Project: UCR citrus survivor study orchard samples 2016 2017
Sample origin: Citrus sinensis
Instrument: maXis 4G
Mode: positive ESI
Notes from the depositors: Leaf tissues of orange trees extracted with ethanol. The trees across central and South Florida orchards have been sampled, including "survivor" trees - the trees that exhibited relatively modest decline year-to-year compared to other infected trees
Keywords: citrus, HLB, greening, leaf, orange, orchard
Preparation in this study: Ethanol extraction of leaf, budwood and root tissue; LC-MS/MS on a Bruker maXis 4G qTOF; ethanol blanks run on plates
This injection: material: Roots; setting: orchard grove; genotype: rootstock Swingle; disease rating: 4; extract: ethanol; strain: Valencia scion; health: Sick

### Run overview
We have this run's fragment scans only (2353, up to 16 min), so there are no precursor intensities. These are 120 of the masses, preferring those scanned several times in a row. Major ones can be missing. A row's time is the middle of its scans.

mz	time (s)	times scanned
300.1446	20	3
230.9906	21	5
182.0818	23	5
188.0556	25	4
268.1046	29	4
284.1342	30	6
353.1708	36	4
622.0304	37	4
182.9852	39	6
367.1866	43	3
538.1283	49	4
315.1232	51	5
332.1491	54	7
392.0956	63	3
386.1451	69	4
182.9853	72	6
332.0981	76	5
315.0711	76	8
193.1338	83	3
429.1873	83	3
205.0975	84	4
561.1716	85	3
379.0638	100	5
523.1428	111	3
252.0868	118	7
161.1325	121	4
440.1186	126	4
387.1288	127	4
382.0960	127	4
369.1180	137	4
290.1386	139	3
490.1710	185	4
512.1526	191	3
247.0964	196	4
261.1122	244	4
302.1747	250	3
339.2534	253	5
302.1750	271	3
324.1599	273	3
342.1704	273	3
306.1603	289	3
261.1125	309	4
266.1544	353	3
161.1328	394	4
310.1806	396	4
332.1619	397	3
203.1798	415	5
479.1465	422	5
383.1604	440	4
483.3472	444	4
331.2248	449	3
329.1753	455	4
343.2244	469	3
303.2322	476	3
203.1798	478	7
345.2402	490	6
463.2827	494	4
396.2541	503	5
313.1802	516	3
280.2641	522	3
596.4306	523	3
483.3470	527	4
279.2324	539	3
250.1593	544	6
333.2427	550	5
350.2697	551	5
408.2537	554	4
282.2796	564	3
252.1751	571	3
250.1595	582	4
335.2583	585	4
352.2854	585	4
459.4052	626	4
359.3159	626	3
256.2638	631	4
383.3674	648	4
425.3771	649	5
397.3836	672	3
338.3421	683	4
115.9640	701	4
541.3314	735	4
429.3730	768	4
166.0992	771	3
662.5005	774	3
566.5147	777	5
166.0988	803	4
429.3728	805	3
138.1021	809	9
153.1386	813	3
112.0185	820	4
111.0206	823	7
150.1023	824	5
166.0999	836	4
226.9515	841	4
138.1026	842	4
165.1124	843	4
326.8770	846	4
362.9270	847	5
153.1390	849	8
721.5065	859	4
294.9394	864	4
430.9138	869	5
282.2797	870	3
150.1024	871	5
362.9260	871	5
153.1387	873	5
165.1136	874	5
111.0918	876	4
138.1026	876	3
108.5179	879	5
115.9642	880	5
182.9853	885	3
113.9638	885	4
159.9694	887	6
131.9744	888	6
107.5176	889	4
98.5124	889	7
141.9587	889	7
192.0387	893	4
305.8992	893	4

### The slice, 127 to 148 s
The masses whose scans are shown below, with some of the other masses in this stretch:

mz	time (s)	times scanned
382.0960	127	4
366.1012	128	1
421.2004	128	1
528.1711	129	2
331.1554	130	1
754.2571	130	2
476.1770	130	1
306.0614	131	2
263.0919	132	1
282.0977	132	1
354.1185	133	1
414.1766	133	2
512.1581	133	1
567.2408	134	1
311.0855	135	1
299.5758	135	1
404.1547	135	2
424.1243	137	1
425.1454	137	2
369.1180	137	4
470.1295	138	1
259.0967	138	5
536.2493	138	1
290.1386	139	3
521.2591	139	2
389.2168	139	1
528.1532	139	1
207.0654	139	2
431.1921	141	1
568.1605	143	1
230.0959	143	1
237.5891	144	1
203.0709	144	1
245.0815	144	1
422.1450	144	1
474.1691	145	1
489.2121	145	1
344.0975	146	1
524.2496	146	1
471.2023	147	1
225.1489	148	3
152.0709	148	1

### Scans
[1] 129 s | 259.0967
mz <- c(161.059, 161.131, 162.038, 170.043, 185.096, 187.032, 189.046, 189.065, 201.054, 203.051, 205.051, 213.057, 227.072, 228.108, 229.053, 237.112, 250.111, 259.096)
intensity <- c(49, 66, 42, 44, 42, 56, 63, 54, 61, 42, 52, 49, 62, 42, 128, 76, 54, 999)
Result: Ion formula probably C15H15O4+.

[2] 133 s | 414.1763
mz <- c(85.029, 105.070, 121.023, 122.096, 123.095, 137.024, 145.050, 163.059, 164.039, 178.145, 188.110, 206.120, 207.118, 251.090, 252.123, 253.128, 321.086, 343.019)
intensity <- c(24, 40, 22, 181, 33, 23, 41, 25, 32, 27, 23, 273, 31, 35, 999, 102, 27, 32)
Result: Ion C19H28NO9+, likely [M+H]+ of C19H27NO9; structure open.
Fragment ions:
- 105.070: C8H9+
- 122.096: C8H12N+
- 145.050: C6H9O4+
- 252.123: C13H18NO4+

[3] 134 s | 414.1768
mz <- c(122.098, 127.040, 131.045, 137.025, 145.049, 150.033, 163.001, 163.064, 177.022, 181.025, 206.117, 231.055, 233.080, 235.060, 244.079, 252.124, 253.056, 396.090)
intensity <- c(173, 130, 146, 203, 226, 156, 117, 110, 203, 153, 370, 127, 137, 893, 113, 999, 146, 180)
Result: Ion formula probably C19H28NO9+. This scan alone may not settle the call.

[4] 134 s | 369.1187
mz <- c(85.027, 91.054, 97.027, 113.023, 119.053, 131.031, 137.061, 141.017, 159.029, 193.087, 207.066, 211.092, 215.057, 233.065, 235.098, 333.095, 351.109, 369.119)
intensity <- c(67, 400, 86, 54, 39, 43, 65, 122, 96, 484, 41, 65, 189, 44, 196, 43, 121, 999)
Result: Ion formula C17H21O9+; adduct and structure open.
Fragment ions:
- 91.054: C7H7+
- 113.023: C5H5O3+
- 159.029: C6H7O5+
- 193.087: C11H13O3+
- 207.066: C11H11O4+
- 233.065: C9H13O7+
- 235.098: C13H15O4+
- 369.119: C17H21O9+ (precursor)

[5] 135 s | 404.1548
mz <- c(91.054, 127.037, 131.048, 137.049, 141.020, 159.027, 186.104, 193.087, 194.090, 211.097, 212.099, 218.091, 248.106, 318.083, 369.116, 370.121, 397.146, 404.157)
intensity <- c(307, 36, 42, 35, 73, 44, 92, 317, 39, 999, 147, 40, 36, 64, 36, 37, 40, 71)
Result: Ion formula C17H26NO10+; adduct and structure open.
Fragment ions:
- 91.054: C7H7+
- 193.087: C11H13O3+
- 211.097: C11H15O4+
- 318.083: C12H16NO9+

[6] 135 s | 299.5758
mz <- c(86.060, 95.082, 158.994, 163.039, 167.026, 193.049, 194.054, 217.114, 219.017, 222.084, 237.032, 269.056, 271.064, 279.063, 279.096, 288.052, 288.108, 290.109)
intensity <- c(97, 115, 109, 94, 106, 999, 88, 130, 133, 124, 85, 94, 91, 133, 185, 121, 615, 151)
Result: No confident match or formula.

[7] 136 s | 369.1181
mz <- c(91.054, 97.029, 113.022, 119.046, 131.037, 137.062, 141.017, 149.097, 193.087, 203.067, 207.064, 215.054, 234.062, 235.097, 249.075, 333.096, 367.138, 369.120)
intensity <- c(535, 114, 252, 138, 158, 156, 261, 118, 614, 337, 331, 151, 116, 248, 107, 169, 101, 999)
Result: Ion formula C17H21O9+; adduct and structure open. This scan alone may not settle the call.

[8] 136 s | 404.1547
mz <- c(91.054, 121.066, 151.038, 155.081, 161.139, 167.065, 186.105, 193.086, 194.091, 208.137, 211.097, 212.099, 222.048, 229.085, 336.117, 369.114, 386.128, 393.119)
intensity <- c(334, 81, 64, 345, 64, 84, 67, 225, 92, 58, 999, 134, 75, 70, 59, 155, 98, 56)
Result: Ion formula C17H26NO10+; adduct and structure open. Class: Organooxygen compounds. This scan alone may not settle the call.
Fragment ions:
- 91.054: C7H7+
- 121.066: C8H9O+
- 151.038: C8H7O3+
- 193.086: C11H13O3+
- 211.097: C11H15O4+

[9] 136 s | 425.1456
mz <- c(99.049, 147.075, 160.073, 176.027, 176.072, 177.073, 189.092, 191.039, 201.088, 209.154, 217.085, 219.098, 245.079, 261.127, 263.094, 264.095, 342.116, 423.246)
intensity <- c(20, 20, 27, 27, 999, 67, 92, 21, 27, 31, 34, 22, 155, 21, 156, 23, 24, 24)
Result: Ion formula probably C20H25O10+. This scan alone may not settle the call. Some main peaks are unassigned, so the spectrum may be mixed.

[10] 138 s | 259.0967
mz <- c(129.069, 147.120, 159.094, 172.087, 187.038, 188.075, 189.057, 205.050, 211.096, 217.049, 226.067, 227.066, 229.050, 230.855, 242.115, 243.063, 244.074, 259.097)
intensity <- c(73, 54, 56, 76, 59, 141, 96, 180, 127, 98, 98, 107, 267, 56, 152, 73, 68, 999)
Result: Ion formula C15H15O4+; adduct and structure open.

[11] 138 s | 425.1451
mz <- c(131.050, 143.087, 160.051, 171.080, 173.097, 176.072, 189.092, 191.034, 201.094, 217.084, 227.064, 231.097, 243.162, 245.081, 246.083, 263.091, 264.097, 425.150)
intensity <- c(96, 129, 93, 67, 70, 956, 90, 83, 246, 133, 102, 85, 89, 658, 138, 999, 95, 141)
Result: Ion C20H25O10+, likely [M+H]+ of C20H24O10; structure open.

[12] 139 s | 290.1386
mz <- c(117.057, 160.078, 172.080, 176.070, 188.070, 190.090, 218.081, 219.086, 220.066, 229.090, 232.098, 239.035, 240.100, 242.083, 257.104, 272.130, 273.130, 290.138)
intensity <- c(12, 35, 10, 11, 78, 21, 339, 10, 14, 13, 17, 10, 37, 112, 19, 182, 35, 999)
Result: Ion C16H20NO4+, likely [M+H]+ of C16H19NO4; structure open.
Fragment ions:
- 188.070: C11H10NO2+
- 218.081: C12H12NO3+
- 232.098: C13H14NO3+
- 290.138: C16H20NO4+ (precursor)
Candidates for C16H19NO4 [M+H]+, with the chance of each:
- Balfourodine, COc1cccc2c(=O)c3c(n(C)c12)OC(C(C)(C)O)C3: 0.12
- COc1cccc2c3c(c(=O)n(C)c12)CC(C(C)(C)O)O3: 0.12
- COc1c2c(nc3c(OC)cccc13)OC(C)(C)C(O)C2: 0.07
- COc1c2c(nc3c(OC)cccc13)OC(C(C)(C)O)C2: 0.04
- none of these: 0.65

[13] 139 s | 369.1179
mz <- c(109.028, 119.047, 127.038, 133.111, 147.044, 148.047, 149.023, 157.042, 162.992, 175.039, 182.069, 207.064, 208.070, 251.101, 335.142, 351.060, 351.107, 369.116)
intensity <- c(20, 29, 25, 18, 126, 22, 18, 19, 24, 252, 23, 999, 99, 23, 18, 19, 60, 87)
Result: Ion formula C17H21O9+; adduct and structure open. This scan alone may not settle the call.

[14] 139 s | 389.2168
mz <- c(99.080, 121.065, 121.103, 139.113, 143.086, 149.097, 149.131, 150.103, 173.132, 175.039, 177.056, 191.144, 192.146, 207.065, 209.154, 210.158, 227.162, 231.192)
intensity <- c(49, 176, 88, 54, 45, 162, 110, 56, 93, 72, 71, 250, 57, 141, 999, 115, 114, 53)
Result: Ion C19H33O8+, likely [M+H]+ of C19H32O8; structure open. This scan alone may not settle the call.
Fragment ions:
- 99.080: C6H11O+
- 121.065: C8H9O+
- 139.113: C9H15O+
- 143.086: C11H11+
- 149.097: C10H13O+
- 173.132: C13H17+
- 175.039: C10H7O3+
- 207.065: C11H11O4+
- 209.154: C13H21O2+
Candidates for C19H32O8 [M+H]+, with the chance of each:
- icariside B5, CC1=CC(=O)CC(C)(C)C1(O)CCC(C)OC1OC(CO)C(O)C(O)C1O: 0.08
- 5a,6a-Epoxy-7E-megastigmene-3a,9e-diol 3-glucoside, CC(O)C=CC12OC1(C)CC(OC1OC(CO)C(O)C(O)C1O)CC2(C)C: 0.07
- none of these: 0.85

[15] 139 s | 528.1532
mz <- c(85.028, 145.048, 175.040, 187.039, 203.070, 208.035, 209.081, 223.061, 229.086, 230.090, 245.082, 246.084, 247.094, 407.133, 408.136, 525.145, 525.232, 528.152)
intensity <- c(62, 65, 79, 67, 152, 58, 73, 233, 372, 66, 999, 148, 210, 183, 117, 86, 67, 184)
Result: Ion formula probably C23H30NO11S+.
Fragment ions:
- 85.028: C4H5O2+
- 175.040: C10H7O3+
- 187.039: C11H7O3+
- 203.070: C12H11O3+
- 209.081: C11H13O4+
- 223.061: C11H11O5+
- 229.086: C14H13O3+
- 245.082: C14H13O4+
- 528.152: C23H30NO11S+ (precursor)

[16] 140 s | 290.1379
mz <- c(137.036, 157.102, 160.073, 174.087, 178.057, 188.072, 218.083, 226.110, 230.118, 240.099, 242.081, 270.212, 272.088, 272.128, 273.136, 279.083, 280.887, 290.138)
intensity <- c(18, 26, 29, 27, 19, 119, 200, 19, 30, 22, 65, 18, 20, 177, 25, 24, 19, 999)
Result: Ion formula C16H20NO4+; adduct and structure open. This scan alone may not settle the call.

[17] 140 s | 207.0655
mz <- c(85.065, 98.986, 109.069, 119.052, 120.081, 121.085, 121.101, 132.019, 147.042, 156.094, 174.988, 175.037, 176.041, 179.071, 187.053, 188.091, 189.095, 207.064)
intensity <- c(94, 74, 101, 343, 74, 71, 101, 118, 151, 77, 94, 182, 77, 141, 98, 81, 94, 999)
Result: Losses from the precursor: CO to 179.071. Low-mass fragments fit 85.065 C5H9O+.

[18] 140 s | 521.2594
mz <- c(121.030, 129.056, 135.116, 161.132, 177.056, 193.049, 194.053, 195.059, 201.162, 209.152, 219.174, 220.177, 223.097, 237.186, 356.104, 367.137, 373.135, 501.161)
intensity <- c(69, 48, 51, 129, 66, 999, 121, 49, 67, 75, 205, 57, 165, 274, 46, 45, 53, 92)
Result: Ion C24H41O12+, likely [M+H]+ of C24H40O12; structure open.

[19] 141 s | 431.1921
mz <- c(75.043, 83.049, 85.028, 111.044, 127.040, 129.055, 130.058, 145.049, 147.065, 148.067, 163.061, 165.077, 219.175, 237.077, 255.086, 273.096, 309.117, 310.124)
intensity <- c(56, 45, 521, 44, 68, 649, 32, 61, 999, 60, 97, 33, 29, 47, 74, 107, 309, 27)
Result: [M+H]+ of C20H30O10; probably 2-Phenylethyl D-rutinoside, CC1OC(OCC2OC(OCCc3ccccc3)C(O)C(O)C2O)C(O)C(O)C1O or a near isomer.
Fragment ions:
- 83.049: C5H7O+
- 85.028: C4H5O2+
- 111.044: C6H7O2+
- 129.055: C6H9O3+
- 145.049: C6H9O4+
- 147.065: C6H11O4+
- 163.061: C6H11O5+
- 273.096: C12H17O7+
Candidates for C20H30O10 [M+H]+, with the chance of each:
- 2-Phenylethyl D-rutinoside, CC1OC(OCC2OC(OCCc3ccccc3)C(O)C(O)C2O)C(O)C(O)C1O: 0.19
- none of these: 0.81

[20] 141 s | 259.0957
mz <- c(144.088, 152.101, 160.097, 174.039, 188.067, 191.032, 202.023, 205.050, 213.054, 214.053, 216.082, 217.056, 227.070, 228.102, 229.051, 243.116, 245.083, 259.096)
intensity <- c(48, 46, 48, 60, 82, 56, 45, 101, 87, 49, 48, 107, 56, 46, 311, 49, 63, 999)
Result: Ion formula C15H15O4+; adduct and structure open. This scan alone may not settle the call.

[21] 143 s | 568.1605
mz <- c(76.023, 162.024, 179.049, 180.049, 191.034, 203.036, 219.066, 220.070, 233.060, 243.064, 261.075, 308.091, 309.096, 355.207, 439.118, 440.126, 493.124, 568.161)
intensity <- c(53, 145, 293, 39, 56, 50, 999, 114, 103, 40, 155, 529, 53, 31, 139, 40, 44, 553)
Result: Ion C24H30N3O11S+, likely [M+H]+ of C24H29N3O11S; structure open.
Fragment ions:
- 76.023: C2H6NS+
- 162.024: C8H6N2S+•
- 191.034: C10H7O4+
- 219.066: C12H11O4+
- 308.091: C10H18N3O6S+
- 439.118: C19H23N2O8S+
- 568.161: C24H30N3O11S+ (precursor)
Candidates for C24H29N3O11S [M+H]+, with the chance of each:
- COc1cc2oc(=O)ccc2cc1C(SCC(NC(=O)CCC(N)C(=O)O)C(=O)NCC(=O)O)C(O)C(C)=O: 0.10
- CC1(C)Oc2cc(O)c3ccc(=O)oc3c2C(SCC(NC(=O)CCC(N)C(=O)O)C(=O)NCC(=O)O)C1O (in silico): 0.09
- CC1(C)Oc2c(O)cc3ccc(=O)oc3c2C(SCC(NC(=O)CCC(N)C(=O)O)C(=O)NCC(=O)O)C1O (in silico): 0.03
- none of these: 0.78

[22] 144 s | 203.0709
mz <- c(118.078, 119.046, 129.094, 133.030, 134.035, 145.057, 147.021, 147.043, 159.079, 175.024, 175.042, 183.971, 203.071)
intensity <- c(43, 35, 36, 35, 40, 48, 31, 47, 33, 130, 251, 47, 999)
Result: Ion formula probably C12H11O3+. This scan alone may not settle the call.

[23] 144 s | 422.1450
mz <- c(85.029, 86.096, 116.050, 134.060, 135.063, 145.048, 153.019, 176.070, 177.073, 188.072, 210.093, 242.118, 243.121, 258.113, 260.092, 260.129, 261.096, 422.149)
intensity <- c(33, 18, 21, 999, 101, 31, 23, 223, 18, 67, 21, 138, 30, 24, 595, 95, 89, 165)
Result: Ion formula probably C20H24NO9+. This scan alone may not settle the call.
Fragment ions:
- 134.060: C8H8NO+
- 188.072: C11H10NO2+
- 242.118: C15H16NO2+
- 260.092: C14H14NO4+
- 260.129: C15H18NO3+
- 422.149: C20H24NO9+ (precursor)

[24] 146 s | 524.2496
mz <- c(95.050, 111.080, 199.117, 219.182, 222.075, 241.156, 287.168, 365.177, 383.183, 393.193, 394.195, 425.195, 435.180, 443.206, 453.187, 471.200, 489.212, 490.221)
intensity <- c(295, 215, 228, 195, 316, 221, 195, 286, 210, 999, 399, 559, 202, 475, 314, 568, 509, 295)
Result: Ion formula probably C26H38NO10+.

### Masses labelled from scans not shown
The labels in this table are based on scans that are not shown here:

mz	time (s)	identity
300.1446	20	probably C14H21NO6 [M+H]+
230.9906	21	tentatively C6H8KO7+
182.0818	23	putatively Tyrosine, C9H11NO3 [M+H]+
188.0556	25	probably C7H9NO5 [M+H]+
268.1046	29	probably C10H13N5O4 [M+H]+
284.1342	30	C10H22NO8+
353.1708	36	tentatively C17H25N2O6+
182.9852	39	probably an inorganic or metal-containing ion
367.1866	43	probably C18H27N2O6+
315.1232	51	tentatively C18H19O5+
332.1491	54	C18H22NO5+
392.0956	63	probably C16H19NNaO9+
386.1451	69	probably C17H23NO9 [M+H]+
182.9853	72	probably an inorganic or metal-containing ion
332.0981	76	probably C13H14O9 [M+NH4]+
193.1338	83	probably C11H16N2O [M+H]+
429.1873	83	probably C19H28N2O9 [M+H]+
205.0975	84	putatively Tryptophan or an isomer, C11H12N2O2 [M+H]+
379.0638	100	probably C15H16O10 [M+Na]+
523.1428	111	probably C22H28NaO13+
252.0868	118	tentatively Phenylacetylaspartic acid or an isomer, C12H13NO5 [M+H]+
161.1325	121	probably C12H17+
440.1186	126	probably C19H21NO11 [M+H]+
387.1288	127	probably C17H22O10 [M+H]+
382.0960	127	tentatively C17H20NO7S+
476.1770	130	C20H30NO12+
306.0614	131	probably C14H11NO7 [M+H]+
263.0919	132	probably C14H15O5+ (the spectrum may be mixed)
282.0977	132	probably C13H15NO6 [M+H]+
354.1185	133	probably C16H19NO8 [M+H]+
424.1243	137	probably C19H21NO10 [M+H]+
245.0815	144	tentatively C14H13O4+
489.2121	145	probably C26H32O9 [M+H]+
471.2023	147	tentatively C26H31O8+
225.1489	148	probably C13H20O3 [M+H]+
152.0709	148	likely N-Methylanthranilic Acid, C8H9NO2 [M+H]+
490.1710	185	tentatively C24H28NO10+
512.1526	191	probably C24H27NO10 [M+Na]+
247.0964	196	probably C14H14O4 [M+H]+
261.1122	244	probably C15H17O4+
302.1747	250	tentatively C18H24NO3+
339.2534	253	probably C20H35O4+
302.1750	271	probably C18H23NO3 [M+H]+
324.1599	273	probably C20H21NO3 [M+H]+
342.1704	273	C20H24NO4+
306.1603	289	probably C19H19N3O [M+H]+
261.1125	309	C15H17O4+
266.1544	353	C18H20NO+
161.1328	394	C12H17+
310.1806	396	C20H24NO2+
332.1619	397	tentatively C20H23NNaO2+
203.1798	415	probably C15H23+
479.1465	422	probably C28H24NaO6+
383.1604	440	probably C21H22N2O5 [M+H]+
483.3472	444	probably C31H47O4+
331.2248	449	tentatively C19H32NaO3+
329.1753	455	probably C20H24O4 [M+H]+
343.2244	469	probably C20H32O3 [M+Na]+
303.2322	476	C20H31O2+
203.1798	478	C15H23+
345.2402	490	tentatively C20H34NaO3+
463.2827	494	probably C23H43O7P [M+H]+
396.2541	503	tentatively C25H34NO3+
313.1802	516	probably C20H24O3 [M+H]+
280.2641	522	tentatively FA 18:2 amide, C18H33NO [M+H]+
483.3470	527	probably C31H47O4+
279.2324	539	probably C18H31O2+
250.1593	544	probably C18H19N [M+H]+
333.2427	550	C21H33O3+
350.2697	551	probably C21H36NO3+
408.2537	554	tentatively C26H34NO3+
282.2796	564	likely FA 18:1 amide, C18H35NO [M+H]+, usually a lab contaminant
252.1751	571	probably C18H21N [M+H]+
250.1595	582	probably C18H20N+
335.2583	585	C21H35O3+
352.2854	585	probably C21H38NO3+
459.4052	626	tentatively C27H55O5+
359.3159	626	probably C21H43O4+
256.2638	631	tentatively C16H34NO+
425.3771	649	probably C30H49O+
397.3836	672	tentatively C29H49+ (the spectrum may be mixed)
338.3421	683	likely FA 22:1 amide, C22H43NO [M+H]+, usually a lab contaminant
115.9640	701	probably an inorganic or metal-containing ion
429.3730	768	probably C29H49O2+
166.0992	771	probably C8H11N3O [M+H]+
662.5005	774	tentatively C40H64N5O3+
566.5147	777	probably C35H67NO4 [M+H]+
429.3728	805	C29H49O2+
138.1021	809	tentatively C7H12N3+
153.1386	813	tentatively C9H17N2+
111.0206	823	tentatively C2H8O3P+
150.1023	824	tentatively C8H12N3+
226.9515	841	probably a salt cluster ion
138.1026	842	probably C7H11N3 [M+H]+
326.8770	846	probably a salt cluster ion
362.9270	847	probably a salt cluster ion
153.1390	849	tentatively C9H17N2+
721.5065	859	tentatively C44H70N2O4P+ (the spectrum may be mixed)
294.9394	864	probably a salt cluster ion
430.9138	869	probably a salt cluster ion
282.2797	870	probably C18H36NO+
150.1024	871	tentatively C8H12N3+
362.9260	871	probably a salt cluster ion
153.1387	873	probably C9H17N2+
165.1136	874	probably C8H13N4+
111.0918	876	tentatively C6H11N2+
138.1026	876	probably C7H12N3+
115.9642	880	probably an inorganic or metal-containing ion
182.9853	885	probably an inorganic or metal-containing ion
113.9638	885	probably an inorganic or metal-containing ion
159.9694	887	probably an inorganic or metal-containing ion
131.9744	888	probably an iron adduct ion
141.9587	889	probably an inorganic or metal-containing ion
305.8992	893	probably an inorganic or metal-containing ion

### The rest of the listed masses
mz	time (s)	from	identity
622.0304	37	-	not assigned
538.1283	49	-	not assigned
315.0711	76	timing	probably [M+H]+ of the molecule that gives 332.0981 (C13H14O9)
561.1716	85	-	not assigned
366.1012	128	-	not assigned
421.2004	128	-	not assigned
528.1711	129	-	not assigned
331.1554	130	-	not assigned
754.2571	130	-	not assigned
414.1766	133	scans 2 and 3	probably C19H27NO9 [M+H]+
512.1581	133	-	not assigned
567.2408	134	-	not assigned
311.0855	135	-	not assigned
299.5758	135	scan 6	not assigned
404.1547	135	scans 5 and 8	C17H26NO10+
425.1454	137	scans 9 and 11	probably C20H24O10 [M+H]+
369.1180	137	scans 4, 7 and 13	C17H21O9+
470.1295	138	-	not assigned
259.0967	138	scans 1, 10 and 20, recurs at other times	tentatively C15H15O4+ (perhaps background, or a peak's tail)
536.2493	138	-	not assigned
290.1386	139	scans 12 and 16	probably C16H19NO4 [M+H]+
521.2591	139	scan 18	probably C24H40O12 [M+H]+
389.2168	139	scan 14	probably C19H32O8 [M+H]+
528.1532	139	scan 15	tentatively C23H30NO11S+
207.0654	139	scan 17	not assigned
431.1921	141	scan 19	likely 2-Phenylethyl D-rutinoside or an isomer, C20H30O10 [M+H]+
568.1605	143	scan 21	probably C24H29N3O11S [M+H]+
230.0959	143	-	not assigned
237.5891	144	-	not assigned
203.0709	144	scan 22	tentatively C12H11O3+
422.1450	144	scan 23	tentatively C20H24NO9+
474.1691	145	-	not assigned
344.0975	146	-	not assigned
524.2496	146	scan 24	tentatively C26H38NO10+
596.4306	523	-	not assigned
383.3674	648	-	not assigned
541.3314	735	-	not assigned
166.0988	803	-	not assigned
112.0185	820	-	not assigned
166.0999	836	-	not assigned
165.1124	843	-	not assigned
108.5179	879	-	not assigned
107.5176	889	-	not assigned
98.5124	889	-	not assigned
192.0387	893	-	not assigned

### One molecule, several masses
- At 76 s, 2 masses probably come from one molecule, C13H14O9: 332.0981 [M+NH4]+ and 315.0711 [M+H]+.